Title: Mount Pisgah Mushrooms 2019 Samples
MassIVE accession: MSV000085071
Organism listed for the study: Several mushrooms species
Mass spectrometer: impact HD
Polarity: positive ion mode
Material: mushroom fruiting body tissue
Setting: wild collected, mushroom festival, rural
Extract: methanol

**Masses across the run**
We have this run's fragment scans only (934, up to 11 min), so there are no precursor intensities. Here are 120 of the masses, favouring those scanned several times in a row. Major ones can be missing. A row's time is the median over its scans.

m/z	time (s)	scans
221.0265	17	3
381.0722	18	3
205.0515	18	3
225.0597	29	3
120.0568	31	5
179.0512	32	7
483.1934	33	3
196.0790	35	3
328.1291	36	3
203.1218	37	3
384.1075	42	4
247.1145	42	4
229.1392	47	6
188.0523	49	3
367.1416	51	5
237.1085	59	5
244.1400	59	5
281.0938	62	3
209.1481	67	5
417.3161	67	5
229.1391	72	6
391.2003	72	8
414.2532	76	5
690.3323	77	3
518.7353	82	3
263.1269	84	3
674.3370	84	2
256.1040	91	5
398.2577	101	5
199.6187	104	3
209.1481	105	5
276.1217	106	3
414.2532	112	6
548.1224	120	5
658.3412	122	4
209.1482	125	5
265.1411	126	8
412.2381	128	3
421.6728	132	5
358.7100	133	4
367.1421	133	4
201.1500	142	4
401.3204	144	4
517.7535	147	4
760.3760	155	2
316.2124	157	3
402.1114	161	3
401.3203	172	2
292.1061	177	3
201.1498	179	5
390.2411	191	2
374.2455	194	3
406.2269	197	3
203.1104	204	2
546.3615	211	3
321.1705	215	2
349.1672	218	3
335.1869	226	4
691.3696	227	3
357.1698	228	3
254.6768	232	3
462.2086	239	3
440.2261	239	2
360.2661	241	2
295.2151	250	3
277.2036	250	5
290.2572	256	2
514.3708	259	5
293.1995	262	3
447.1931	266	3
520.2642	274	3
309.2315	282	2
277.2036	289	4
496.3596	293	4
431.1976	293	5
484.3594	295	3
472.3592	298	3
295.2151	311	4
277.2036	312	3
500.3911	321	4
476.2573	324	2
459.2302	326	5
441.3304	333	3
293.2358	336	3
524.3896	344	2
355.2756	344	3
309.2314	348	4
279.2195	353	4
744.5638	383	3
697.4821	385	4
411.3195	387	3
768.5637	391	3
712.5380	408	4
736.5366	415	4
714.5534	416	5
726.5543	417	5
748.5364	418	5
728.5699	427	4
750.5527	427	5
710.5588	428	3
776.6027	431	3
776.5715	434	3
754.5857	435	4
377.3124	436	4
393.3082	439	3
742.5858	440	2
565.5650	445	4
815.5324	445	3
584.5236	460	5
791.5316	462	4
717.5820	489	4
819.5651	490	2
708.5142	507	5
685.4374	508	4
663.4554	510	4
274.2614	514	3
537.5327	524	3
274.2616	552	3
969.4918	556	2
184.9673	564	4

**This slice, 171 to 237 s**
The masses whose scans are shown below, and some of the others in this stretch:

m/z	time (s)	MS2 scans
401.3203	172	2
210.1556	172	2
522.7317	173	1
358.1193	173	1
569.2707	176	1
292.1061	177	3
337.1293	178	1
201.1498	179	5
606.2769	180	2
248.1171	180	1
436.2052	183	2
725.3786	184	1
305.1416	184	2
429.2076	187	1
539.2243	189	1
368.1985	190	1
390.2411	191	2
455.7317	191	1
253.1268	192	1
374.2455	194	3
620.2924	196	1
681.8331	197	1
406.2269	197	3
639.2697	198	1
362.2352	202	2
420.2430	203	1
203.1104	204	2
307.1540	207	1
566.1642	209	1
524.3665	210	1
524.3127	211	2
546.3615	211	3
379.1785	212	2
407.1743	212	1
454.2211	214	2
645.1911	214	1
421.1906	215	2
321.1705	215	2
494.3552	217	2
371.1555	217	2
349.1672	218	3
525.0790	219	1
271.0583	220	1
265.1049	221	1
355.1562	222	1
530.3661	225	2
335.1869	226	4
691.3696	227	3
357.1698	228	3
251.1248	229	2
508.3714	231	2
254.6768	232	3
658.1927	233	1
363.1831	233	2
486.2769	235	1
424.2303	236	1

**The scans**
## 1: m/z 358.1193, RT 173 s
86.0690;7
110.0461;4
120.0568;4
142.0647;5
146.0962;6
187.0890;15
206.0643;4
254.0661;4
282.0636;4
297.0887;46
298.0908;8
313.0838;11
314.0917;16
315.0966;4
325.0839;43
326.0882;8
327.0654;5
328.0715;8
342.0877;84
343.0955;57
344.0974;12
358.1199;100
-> Likely formula C21H15N3O3 ([M+H]+, ion C21H16N3O3+). (p = 0.91).
Assigned peaks: 142.0647 = C10H8N+; 297.0887 = C19H11N3O+•; 313.0838 = C19H11N3O2+•; 314.0917 = C19H12N3O2+; 325.0839 = C20H11N3O2+•; 328.0715 = C19H10N3O3+; 342.0877 = C20H12N3O3+; 343.0955 = C20H13N3O3+•; 358.1199 = C21H16N3O3+ precursor
Chance of each structure for C21H15N3O3 [M+H]+: 0.14 COc1ccccc1-c1ccc(-n2ccc3[nH]c(=O)c(C#N)c(O)c32)cc1; 0.86 not listed

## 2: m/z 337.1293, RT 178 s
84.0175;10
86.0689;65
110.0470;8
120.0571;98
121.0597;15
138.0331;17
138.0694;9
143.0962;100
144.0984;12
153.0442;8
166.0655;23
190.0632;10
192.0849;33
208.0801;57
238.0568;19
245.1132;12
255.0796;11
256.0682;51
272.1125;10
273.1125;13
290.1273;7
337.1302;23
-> Tentative composition C17H21O7+. The call may need more than this one scan. Much of the strong signal is not assigned to this ion.

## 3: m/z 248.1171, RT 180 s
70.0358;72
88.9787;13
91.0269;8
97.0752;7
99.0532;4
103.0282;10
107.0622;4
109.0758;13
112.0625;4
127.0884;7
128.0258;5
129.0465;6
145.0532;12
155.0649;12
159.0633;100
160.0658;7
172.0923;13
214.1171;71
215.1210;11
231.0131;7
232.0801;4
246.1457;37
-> By mass alone: 109.0758 C6H9N2+, 97.0752 C5H9N2+.

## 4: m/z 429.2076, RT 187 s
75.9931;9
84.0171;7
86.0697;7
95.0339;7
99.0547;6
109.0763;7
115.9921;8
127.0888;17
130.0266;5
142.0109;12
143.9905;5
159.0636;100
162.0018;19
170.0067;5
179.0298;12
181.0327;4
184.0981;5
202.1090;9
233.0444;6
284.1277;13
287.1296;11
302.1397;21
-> By mass alone: 109.0763 C6H9N2+, 99.0547 C4H7N2O+.

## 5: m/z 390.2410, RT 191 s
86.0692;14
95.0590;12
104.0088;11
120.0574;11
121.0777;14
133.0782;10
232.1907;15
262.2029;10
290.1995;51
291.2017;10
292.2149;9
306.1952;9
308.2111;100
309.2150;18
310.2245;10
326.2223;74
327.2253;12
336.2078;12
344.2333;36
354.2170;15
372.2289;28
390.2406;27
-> Candidate ion formulas, none certain: C21H32N3O4+, score 0.25. Neutral losses: H2O to 372.2289, CH2O2 to 344.2333, 3 H2O to 336.2078.

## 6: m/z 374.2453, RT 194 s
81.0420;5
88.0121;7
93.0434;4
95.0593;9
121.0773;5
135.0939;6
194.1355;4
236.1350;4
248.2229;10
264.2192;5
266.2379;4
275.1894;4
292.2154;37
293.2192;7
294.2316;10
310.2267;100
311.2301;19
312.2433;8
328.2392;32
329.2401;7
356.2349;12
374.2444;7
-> Candidate ion formulas, none certain: C21H32N3O3+, score 0.83. Top candidate: [M+H]+ of C21H31N3O3. If C21H32N3O3+: fragments: 356.2349 C21H30N3O2+, 328.2392 C20H30N3O+, 312.2433 C20H30N3+, 310.2267 C20H28N3+. Neutral losses: H2O to 356.2349, CH2O2 to 328.2392.

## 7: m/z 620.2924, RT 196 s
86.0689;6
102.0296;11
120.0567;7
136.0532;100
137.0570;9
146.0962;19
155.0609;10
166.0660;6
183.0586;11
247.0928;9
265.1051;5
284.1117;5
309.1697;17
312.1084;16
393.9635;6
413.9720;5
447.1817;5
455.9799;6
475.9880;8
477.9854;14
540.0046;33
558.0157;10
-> By mass alone: 166.0660 C12H8N+, 146.0962 C10H12N+.

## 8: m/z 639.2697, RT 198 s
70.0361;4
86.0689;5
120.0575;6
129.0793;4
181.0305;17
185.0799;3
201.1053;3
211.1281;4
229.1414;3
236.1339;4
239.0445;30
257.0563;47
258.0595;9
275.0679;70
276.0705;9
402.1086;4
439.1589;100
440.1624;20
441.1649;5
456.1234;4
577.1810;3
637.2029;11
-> Formula C35H37F3N2O6 ([M+H]+), rings plus double bonds: 17. No structure assigned.
Assigned peaks: 239.0445 = C13H7N2O3+

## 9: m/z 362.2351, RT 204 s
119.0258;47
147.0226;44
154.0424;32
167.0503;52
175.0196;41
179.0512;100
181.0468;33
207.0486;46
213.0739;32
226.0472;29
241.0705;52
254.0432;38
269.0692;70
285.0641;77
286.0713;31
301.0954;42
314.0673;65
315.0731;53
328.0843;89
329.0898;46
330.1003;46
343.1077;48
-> Unassigned.

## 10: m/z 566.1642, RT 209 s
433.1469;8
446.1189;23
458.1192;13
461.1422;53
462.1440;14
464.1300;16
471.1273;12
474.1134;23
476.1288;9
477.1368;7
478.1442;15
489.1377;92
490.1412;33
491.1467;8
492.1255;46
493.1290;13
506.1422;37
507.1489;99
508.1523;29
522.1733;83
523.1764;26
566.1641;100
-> Tentative composition C27H29NNaO11+. (p = 0.69).
Assigned peaks: 458.1192 = C24H21NNaO7+; 464.1300 = C23H23NNaO8+; 492.1255 = C24H23NNaO9+; 506.1422 = C25H25NNaO9+; 507.1489 = C25H26NNaO9+•; 522.1733 = C26H29NNaO9+; 566.1641 = C27H29NNaO11+ precursor

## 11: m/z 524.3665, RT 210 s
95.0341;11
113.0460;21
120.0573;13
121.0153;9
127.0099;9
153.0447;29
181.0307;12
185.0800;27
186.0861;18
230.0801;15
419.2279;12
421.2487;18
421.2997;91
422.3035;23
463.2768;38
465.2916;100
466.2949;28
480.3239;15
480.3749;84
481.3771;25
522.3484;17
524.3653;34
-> Neutral losses: CO2 to 480.3749, C3H9N to 465.2916.

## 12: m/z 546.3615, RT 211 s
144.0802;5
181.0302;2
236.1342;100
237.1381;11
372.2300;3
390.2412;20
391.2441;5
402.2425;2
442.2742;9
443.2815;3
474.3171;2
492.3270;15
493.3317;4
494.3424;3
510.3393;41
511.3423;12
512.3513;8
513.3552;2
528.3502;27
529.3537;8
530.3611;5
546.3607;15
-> Neutral losses: H2O to 528.3502, 2 H2O to 510.3393, 3 H2O to 492.3270. By mass alone: 144.0802 C10H10N+.

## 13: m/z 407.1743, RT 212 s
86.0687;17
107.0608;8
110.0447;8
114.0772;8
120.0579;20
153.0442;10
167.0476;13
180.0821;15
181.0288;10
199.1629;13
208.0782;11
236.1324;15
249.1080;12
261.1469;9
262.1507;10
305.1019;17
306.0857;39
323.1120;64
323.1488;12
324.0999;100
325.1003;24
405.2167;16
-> By mass alone: 107.0608 C6H7N2+.

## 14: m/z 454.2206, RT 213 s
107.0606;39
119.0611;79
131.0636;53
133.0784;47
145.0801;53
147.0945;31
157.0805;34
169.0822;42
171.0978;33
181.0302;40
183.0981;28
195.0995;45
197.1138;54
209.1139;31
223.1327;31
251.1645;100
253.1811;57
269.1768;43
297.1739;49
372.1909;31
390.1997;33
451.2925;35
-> By mass alone: 107.0606 C6H7N2+.

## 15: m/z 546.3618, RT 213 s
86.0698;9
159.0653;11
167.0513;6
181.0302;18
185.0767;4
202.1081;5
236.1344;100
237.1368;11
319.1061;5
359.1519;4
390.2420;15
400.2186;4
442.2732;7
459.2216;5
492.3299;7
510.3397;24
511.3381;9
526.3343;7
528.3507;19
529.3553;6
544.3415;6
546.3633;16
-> Neutral losses: H2O to 528.3507, 2 H2O to 510.3397.

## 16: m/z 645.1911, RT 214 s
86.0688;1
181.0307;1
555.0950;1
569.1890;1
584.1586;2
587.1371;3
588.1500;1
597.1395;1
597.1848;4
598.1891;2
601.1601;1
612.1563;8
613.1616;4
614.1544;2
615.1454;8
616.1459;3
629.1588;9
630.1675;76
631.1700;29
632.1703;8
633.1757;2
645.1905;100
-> Formula only (level 4): C24H27F3N8O10, [M+H]+.
Assigned peaks: 613.1616 = C23H24F3N8O9+; 629.1588 = C23H24F3N8O10+; 630.1675 = C23H25F3N8O10+•; 645.1905 = C24H28F3N8O10+ precursor

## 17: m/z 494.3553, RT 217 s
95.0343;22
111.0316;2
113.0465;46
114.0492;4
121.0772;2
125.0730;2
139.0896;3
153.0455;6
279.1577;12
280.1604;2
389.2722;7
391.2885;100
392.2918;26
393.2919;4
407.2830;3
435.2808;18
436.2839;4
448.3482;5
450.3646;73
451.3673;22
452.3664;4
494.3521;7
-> Neutral losses: CO2 to 450.3646, C3H9N to 435.2808.

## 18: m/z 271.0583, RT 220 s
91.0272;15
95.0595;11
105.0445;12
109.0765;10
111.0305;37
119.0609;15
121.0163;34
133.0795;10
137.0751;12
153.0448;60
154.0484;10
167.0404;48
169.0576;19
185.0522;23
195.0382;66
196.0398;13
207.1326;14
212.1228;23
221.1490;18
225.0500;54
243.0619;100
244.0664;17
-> Neutral losses: CO to 243.0619. By mass alone: 119.0609 C7H7N2+, 109.0765 C6H9N2+, 105.0445 C6H5N2+, 95.0595 C5H7N2+.

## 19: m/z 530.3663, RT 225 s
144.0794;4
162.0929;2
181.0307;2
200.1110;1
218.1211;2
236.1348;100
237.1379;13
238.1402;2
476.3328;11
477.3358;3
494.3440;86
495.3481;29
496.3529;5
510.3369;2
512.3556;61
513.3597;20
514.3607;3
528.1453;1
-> Neutral losses: H2O to 512.3556, 2 H2O to 494.3440, 3 H2O to 476.3328.

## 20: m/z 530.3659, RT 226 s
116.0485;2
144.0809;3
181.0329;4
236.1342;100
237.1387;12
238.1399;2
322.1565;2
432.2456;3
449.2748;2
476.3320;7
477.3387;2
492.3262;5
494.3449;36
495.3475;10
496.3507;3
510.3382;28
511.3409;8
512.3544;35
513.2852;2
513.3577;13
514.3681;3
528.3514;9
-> Neutral losses: H2O to 512.3544, 2 H2O to 494.3449.

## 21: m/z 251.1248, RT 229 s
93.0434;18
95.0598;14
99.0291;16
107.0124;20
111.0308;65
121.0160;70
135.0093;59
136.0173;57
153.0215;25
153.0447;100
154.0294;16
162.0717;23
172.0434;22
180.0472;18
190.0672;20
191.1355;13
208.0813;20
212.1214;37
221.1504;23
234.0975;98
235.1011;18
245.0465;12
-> Neutral losses: NH3 to 234.0975. By mass alone: 95.0598 C5H7N2+.

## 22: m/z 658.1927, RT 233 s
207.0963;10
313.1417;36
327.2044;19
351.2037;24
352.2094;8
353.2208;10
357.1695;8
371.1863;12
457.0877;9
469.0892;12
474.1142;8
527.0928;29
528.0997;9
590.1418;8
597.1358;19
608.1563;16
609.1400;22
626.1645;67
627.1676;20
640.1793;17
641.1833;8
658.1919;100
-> Level 4: C28H33F2N3O11S | [M+H]+.
Assigned peaks: 207.0963 = C8H16FN2OS+; 590.1418 = C27H26F2N3O8S+; 597.1358 = C26H27F2N2O10S+; 608.1563 = C28H31FNO11S+; 626.1645 = C27H30F2N3O10S+; 640.1793 = C28H32F2N3O10S+; 658.1919 = C28H34F2N3O11S+ precursor

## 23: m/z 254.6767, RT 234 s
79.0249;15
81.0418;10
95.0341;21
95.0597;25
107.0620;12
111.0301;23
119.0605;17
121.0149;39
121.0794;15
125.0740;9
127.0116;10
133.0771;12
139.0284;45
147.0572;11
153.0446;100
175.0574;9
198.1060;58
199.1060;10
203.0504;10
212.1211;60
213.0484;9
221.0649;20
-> No annotation.

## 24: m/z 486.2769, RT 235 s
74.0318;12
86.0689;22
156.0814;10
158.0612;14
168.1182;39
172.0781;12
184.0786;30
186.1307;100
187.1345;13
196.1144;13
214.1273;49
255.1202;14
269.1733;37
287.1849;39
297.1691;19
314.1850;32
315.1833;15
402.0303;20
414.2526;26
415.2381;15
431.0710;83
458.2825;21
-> Neutral losses: CO to 458.2825. By mass alone: 156.0814 C11H10N+.

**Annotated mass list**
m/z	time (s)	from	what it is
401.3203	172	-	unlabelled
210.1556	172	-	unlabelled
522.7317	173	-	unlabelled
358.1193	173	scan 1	probably C21H15N3O3 [M+H]+
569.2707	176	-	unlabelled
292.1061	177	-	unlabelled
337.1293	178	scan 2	tentatively C17H21O7+ (the spectrum may be mixed)
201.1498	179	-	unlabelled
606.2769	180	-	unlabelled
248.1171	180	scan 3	unlabelled
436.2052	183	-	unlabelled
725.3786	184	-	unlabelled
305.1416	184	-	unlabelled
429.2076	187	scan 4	unlabelled
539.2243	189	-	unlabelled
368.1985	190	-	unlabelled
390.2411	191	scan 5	unlabelled
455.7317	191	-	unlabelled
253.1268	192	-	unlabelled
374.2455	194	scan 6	unlabelled
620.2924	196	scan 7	unlabelled
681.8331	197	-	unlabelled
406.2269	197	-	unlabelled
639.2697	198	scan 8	probably C35H37F3N2O6 [M+H]+
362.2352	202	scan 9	unlabelled
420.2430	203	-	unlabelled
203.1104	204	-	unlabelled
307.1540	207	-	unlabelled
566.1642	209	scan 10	tentatively C27H29NNaO11+
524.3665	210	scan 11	unlabelled
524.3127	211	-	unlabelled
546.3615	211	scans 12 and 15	unlabelled
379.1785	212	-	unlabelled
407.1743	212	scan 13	unlabelled
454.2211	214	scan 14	unlabelled
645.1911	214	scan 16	probably C24H27F3N8O10 [M+H]+
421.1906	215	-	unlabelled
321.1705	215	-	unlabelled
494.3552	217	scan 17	unlabelled
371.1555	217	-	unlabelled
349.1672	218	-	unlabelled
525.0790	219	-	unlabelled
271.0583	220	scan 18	unlabelled
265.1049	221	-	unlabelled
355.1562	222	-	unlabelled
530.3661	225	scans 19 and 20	unlabelled
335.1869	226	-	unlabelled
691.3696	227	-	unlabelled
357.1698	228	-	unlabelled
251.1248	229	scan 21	unlabelled
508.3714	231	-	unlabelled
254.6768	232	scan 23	unlabelled
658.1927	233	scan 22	probably C28H33F2N3O11S [M+H]+
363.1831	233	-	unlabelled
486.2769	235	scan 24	unlabelled
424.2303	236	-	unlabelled